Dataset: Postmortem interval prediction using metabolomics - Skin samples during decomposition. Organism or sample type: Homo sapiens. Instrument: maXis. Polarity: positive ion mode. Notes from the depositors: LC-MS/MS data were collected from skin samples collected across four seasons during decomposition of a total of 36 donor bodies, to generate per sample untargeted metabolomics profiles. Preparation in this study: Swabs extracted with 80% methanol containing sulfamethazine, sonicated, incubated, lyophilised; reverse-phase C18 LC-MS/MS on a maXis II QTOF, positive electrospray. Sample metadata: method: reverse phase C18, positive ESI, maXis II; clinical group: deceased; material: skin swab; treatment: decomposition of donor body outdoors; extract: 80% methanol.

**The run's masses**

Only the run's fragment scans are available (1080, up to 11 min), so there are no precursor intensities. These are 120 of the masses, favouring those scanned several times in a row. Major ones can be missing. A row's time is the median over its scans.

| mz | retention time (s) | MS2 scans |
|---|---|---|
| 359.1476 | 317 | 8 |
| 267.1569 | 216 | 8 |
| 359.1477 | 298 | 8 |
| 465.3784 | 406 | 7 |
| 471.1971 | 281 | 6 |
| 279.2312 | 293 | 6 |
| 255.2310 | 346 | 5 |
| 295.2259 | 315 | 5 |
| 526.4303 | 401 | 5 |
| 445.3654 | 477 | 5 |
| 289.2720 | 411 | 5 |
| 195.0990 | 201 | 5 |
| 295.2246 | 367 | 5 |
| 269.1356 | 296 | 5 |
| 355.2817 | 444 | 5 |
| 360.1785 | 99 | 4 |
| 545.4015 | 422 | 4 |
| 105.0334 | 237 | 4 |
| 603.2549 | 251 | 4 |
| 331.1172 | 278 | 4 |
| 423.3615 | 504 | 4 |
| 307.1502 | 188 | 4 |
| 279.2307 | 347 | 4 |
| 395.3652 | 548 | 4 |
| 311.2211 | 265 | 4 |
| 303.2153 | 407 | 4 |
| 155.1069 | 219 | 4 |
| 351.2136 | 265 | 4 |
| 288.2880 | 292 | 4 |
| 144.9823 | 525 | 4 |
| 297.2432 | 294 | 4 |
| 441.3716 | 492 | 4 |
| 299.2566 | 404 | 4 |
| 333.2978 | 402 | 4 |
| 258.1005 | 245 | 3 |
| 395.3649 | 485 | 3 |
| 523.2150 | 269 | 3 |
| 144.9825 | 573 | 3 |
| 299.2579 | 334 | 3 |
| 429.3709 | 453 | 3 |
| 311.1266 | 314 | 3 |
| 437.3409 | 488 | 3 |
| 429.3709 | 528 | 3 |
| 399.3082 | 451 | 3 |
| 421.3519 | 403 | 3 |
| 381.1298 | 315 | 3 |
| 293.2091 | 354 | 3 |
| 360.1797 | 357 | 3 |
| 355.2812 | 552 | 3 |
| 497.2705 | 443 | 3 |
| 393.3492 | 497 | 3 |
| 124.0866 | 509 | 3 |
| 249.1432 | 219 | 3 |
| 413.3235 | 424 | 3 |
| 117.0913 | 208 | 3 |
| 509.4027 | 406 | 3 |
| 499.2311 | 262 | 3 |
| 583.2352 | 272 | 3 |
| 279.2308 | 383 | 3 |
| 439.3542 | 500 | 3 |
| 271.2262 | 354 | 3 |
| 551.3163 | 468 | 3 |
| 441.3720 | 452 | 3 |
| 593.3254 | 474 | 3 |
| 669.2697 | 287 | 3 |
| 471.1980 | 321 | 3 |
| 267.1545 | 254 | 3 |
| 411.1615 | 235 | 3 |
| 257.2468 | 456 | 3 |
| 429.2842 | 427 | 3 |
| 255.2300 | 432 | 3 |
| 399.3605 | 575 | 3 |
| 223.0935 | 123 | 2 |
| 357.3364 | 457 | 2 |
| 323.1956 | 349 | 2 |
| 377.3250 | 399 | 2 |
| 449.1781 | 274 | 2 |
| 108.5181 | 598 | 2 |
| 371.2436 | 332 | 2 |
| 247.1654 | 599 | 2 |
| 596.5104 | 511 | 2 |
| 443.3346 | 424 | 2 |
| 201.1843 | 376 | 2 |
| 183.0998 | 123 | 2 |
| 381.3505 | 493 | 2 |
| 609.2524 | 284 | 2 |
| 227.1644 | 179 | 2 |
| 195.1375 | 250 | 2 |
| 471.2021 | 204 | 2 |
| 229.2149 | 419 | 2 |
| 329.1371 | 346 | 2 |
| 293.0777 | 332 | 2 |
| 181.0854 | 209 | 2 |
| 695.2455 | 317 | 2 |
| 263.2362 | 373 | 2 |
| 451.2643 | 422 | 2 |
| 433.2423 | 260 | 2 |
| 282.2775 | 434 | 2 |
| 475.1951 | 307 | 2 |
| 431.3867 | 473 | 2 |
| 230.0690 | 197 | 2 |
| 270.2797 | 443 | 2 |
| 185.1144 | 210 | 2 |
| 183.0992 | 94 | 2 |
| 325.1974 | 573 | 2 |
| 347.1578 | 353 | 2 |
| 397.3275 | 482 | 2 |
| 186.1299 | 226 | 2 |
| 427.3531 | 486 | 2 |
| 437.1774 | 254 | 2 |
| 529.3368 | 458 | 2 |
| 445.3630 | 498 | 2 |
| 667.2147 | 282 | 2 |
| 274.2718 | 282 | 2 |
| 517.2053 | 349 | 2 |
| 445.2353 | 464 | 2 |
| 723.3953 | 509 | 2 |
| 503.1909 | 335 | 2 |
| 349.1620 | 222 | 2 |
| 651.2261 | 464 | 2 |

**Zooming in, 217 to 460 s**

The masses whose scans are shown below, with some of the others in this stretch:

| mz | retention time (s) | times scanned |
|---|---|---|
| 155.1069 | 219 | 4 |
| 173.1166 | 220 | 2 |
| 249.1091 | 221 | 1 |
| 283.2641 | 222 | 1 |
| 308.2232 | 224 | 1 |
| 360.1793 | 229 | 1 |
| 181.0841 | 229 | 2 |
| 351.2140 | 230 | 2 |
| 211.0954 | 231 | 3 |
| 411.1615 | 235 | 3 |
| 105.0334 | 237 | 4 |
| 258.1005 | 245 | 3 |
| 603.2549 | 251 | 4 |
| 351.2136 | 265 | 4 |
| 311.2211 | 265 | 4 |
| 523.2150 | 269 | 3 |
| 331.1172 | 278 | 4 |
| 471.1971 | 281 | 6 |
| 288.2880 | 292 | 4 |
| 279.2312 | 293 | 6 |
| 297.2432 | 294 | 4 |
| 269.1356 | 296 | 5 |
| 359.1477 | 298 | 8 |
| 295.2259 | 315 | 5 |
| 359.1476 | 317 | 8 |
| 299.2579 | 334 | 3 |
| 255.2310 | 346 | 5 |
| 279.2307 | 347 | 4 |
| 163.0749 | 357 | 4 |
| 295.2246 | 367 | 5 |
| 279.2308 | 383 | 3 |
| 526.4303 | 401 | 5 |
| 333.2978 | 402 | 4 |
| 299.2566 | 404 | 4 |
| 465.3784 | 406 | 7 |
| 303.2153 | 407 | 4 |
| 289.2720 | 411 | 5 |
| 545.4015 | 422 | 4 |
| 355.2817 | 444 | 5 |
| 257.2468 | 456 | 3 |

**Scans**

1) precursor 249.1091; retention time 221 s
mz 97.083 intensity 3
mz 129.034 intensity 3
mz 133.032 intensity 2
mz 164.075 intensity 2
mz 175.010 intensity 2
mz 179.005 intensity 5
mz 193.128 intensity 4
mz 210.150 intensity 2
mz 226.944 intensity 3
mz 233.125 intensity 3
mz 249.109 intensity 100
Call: Tentative composition C12H18NaO4+. This ion alone may not settle the call.

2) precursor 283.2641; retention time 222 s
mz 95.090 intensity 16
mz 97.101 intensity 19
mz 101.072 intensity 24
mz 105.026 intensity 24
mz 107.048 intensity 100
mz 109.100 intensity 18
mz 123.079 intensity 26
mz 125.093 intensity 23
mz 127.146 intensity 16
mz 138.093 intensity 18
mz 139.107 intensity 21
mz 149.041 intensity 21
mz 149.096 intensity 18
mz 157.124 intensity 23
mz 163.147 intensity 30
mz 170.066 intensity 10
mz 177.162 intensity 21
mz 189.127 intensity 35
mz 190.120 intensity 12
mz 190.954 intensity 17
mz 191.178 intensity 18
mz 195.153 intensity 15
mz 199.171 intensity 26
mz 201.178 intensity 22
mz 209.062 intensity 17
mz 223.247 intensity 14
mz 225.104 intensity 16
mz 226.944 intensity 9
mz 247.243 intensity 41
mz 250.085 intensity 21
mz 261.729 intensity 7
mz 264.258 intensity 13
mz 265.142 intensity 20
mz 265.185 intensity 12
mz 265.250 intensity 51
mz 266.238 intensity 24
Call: Tentative composition C18H35O2+.

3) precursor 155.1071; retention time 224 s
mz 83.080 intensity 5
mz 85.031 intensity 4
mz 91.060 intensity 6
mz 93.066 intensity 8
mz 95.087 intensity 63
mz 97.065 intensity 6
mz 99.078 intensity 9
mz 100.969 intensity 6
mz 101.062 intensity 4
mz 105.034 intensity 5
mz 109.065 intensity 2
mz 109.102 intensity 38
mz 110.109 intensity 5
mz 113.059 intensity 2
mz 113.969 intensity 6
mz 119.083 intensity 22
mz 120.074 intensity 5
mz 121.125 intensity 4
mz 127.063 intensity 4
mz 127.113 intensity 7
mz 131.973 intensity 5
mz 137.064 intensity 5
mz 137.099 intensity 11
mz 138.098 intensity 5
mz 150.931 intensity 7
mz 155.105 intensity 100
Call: Ion C9H15O2+, likely [M+H]+ of C9H14O2; structure open. Confidence 0.92. Class: Lactones. A better scan would help confirm this.
Possible structures for C9H14O2 [M+H]+ (probability): Octahydrocoumarin, trans-(-)-, O=C1CCC2CCCCC2O1 (30%); 5-pent-1-enyloxolan-2-one, CCCC=CC1CCC(=O)O1 (16%); 5-(3-methylbut-1-enyl)oxolan-2-one, CC(C)C=CC1CCC(=O)O1 (4%); 5-(2,2-dimethylcyclopropyl)oxolan-2-one, CC1(C)CC1C1CCC(=O)O1 (3%); none of these (47%)
Assigned peaks: 155.105 C9H15O2+ (precursor); 127.113 C8H15O+ (loss of CO); 109.102 C8H13+ (loss of CH2O2); 97.065 C6H9O+ (loss of C3H6O); 95.087 C7H11+ (loss of C2H4O2)

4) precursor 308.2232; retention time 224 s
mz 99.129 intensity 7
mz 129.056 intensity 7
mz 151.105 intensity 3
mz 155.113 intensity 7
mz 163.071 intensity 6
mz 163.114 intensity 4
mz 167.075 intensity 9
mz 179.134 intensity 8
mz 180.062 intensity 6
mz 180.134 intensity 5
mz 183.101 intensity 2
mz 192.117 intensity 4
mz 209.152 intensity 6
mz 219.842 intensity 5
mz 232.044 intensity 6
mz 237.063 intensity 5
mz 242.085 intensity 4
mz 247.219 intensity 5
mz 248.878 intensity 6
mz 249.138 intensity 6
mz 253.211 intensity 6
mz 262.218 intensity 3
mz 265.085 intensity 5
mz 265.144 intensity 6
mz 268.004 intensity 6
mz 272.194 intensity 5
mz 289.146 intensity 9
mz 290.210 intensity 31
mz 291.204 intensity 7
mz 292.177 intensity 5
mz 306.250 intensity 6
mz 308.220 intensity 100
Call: Tentative composition C18H30NO3+.

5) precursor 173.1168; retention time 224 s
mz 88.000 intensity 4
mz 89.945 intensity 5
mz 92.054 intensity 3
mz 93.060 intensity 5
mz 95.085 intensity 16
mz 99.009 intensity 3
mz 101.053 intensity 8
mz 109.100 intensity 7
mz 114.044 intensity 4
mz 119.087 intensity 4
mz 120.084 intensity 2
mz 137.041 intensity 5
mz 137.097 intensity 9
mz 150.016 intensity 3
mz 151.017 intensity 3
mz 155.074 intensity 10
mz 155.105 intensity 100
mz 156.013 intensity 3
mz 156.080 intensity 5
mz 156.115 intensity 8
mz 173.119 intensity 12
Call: Ion C9H17O3+, likely [M+H]+ of C9H16O3; structure open. A better scan would help confirm this. Confidence 0.93.
Possible structures for C9H16O3 [M+H]+ (probability): Hexacyclonate, O=C(O)CC1(CO)CCCCC1 (22%); 6-(2-hydroxybutyl)oxan-2-one, CCC(O)CC1CCCC(=O)O1 (8%); FA 9:1+1O, O=CCCCCCCCC(=O)O (7%); 8-oxo-nonanoic acid, CC(=O)CCCCCCC(=O)O (6%); none of these (57%)
Assigned peaks: 173.119 C9H17O3+ (precursor); 155.105 C9H15O2+ (loss of H2O); 137.097 C9H13O+ (loss of 2 H2O); 109.100 C8H13+ (loss of CH2O2 + H2O); 95.085 C7H11+ (loss of C2H6O3)

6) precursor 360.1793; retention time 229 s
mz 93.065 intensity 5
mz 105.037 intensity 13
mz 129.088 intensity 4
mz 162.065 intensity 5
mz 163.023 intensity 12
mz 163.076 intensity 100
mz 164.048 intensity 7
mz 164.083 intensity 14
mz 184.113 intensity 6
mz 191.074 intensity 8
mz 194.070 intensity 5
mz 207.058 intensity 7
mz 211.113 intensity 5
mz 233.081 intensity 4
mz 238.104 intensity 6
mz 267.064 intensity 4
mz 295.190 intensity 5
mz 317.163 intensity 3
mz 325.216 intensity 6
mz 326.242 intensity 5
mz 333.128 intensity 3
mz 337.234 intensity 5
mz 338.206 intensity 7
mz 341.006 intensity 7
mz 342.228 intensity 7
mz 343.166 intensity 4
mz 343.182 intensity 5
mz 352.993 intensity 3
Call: Tentative composition C20H26NO5+. Confidence 0.84.
Assigned peaks: 233.081 C13H13O4+; 211.113 C15H15O+; 184.113 C13H14N+; 163.076 C10H11O2+

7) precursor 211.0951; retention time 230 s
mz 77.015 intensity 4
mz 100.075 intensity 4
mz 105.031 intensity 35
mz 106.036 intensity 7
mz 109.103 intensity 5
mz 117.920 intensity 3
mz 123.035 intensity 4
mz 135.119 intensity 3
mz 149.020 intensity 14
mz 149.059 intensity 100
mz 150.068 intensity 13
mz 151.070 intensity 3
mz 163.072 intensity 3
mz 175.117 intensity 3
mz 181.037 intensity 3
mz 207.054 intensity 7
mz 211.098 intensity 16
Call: [M+H]+ of C11H14O4, probably 2-(2-Hydroxyethoxy)ethyl benzoate, O=C(OCCOCCO)c1ccccc1. Confidence 0.77. Class: Benzene and substituted derivatives. A better scan would help confirm this.
Possible structures for C11H14O4 [M+H]+ (probability): 2-(2-Hydroxyethoxy)ethyl benzoate, O=C(OCCOCCO)c1ccccc1 (77%); none of these (23%)
Assigned peaks: 211.098 C11H15O4+ (precursor); 149.059 C9H9O2+ (loss of C2H6O2); 109.103 C8H13+

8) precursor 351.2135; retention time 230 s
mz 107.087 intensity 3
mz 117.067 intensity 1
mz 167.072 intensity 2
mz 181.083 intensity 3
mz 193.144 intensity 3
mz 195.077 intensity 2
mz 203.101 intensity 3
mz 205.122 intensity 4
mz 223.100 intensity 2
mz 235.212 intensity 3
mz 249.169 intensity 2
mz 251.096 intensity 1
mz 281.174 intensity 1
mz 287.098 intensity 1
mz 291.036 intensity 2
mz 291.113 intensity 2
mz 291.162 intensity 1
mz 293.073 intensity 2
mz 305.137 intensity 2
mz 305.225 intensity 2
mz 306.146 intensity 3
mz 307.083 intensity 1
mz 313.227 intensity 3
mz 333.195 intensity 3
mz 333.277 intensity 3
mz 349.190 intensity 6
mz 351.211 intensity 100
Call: Tentative composition C18H32NaO5+. A better scan would help confirm this.

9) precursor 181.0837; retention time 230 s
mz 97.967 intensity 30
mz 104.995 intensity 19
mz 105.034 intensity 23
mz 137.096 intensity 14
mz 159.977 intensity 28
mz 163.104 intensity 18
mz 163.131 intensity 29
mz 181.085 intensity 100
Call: Tentative composition C10H13O3+. A better scan would help confirm this.

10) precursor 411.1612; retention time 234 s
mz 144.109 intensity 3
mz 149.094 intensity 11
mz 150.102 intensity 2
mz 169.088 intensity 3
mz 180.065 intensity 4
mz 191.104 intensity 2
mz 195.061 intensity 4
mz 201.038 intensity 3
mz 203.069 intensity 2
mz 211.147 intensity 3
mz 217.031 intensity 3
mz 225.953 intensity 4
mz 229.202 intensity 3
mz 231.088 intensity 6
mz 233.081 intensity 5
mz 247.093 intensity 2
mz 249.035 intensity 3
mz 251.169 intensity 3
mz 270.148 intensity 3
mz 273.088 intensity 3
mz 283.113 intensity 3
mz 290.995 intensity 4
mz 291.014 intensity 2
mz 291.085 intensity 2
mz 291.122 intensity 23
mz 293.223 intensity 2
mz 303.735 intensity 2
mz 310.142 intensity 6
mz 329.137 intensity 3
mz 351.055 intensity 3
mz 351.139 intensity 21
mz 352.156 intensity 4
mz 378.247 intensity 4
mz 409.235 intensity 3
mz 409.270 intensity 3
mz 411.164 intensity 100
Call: Tentative composition C18H28NaO9+. Confidence 0.58.
Assigned peaks: 411.164 C18H28NaO9+ (precursor); 351.139 C16H24NaO7+ (loss of C2H4O2); 283.113 C12H20NaO6+; 249.035 C10H10NaO6+; 247.093 C12H16NaO4+; 233.081 C11H14NaO4+; 231.088 C10H15O6+; 217.031 C6H10NaO7+; 195.061 C8H12NaO4+; 191.104 C10H16NaO2+; 169.088 C9H13O3+; 149.094 C8H14NaO+

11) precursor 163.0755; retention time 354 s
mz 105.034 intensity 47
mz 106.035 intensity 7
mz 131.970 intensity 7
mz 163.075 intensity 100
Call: Ion formula C10H11O2+; adduct and structure open. Confidence 1.00.
Possible structures (probability): Benzoylacetone, CC(=O)CC(=O)c1ccccc1 as [M+H]+ (24%); Allyl benzoate, C=CCOC(=O)c1ccccc1 as [M+H]+ (11%); 3-hydroxypropyl benzoate, O=C(OCCCO)c1ccccc1 as [M+H-H2O]+ (5%); none of these (60%)
Assigned peaks: 163.075 C10H11O2+ (precursor); 105.034 C7H5O+ (loss of C3H6O)

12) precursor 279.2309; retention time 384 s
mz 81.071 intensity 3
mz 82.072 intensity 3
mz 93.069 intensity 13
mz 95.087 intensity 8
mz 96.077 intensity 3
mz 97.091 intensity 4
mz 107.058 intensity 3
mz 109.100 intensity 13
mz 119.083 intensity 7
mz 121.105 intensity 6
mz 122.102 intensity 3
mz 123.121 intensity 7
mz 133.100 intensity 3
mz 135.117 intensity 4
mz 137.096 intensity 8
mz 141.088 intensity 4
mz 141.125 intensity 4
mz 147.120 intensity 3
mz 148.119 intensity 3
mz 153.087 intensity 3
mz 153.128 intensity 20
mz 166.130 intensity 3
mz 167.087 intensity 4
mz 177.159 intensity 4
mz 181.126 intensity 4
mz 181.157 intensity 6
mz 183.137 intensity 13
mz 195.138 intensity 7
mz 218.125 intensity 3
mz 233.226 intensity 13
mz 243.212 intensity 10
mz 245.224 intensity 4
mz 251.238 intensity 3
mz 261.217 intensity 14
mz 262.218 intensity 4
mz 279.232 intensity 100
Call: Ion formula C18H31O2+; adduct and structure open. Confidence 1.00.
Assigned peaks: 279.232 C18H31O2+ (precursor); 251.238 C17H31O+ (loss of CO); 243.212 C18H27+ (loss of 2 H2O); 233.226 C17H29+ (loss of CH2O2); 195.138 C12H19O2+ (loss of C6H12); 183.137 C11H19O2+ (loss of C7H12); 181.157 C12H21O+ (loss of C6H10O); 153.128 C10H17O+; 137.096 C9H13O+; 135.117 C10H15+; 133.100 C10H13+; 109.100 C8H13+; 95.087 C7H11+; 93.069 C7H9+; 81.071 C6H9+

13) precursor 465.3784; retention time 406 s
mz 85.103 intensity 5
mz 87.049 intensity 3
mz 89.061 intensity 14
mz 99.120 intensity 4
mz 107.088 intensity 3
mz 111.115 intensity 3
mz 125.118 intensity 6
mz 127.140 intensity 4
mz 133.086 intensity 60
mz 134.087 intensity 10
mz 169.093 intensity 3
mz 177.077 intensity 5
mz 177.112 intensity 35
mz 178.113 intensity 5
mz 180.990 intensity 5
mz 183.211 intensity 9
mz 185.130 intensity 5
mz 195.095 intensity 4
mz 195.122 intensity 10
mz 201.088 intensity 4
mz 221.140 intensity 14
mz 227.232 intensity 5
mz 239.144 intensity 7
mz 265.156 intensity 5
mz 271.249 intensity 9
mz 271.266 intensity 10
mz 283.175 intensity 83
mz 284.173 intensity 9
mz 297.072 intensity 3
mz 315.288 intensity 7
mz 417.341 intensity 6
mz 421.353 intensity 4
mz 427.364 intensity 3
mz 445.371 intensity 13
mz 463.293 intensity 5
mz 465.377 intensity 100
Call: Ion C25H53O7+, likely [M+H]+ of C25H52O7; structure open. Confidence 0.94.
Possible structures for C25H52O7 [M+H]+ (probability): CCCCCCCCCCCCCOCCOCCOCCOCCOCCOCCO (34%); CC(C)CCCCCCCCCCOCCOCCOCCOCCOCCOCCO (13%); none of these (53%)
Assigned peaks: 465.377 C25H53O7+ (precursor); 421.353 C23H49O6+ (loss of C2H4O); 315.288 C19H39O3+; 283.175 C12H27O7+; 271.266 C17H35O2+; 195.122 C8H19O5+; 183.211 C13H27+; 177.077 C7H13O5+; 85.103 C6H13+

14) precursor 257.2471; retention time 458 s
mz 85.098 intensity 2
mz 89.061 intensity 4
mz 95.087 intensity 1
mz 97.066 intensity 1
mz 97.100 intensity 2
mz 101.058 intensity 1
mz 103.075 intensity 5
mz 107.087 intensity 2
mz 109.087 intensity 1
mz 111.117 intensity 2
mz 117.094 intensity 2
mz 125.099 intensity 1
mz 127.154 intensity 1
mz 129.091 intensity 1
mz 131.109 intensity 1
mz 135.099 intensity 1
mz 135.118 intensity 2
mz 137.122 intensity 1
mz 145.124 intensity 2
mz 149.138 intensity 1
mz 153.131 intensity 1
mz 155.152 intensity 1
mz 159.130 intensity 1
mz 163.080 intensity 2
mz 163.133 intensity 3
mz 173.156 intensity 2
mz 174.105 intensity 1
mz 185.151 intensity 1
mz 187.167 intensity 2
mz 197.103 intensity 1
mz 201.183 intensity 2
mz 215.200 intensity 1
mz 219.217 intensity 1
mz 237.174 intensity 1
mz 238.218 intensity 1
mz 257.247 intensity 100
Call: Ion formula C16H33O2+; adduct and structure open. Confidence 0.97.
Assigned peaks: 257.247 C16H33O2+ (precursor); 215.200 C13H27O2+ (loss of C3H6); 201.183 C12H25O2+ (loss of C4H8); 173.156 C10H21O2+ (loss of C6H12); 145.124 C8H17O2+; 135.118 C10H15+; 129.091 C7H13O2+; 111.117 C8H15+; 107.087 C8H11+; 103.075 C5H11O2+; 101.058 C5H9O2+; 97.100 C7H13+; 97.066 C6H9O+; 95.087 C7H11+

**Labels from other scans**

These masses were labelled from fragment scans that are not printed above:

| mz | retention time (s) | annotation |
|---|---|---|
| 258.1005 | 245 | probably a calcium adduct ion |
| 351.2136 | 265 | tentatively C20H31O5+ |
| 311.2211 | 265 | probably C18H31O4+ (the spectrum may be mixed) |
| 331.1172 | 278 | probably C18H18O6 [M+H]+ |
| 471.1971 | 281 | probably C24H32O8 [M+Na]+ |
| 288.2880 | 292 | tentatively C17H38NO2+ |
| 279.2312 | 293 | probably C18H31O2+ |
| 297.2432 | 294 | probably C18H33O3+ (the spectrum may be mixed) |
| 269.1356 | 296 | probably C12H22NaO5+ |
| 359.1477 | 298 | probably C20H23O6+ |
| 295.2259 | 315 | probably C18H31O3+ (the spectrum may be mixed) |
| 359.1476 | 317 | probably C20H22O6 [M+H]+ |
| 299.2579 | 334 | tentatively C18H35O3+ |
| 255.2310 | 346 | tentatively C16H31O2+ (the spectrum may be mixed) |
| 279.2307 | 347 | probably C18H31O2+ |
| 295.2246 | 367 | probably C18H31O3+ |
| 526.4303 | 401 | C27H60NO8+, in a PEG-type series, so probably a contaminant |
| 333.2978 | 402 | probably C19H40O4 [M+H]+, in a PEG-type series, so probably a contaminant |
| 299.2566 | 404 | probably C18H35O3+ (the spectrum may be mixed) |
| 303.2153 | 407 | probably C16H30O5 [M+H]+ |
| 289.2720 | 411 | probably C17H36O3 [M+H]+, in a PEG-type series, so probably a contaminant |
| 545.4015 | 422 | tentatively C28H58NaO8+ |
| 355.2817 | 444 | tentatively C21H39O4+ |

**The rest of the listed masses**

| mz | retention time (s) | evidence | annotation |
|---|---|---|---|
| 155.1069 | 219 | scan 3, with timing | probably [M+H-H2O]+ of the molecule that gives 173.1166 (C9H16O3) |
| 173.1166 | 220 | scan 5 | probably C9H16O3 [M+H]+ |
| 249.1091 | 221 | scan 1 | tentatively C12H18NaO4+ |
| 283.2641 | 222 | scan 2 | tentatively C18H35O2+ |
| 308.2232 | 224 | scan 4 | tentatively C18H30NO3+ |
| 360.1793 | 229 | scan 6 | tentatively C20H26NO5+ |
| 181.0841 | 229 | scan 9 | tentatively C10H13O3+ |
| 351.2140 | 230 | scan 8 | tentatively C18H32NaO5+ |
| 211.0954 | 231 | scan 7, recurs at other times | likely 2-(2-Hydroxyethoxy)ethyl benzoate, C11H14O4 [M+H]+, usually a lab contaminant (perhaps background, or a peak's tail) |
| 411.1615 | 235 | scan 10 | tentatively C18H28NaO9+ |
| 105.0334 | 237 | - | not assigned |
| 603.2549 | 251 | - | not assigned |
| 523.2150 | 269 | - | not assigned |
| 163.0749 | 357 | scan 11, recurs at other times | C10H11O2+ (perhaps background, or a peak's tail) |
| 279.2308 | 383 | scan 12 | C18H31O2+ |
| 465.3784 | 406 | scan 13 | probably C25H52O7 [M+H]+, in a PEG-type series, so probably a contaminant |
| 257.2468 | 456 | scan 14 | C16H33O2+ |

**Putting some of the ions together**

- At 220 s, 2 masses probably come from one molecule, C9H16O3: 173.1166 [M+H]+ and 155.1069 [M+H-H2O]+.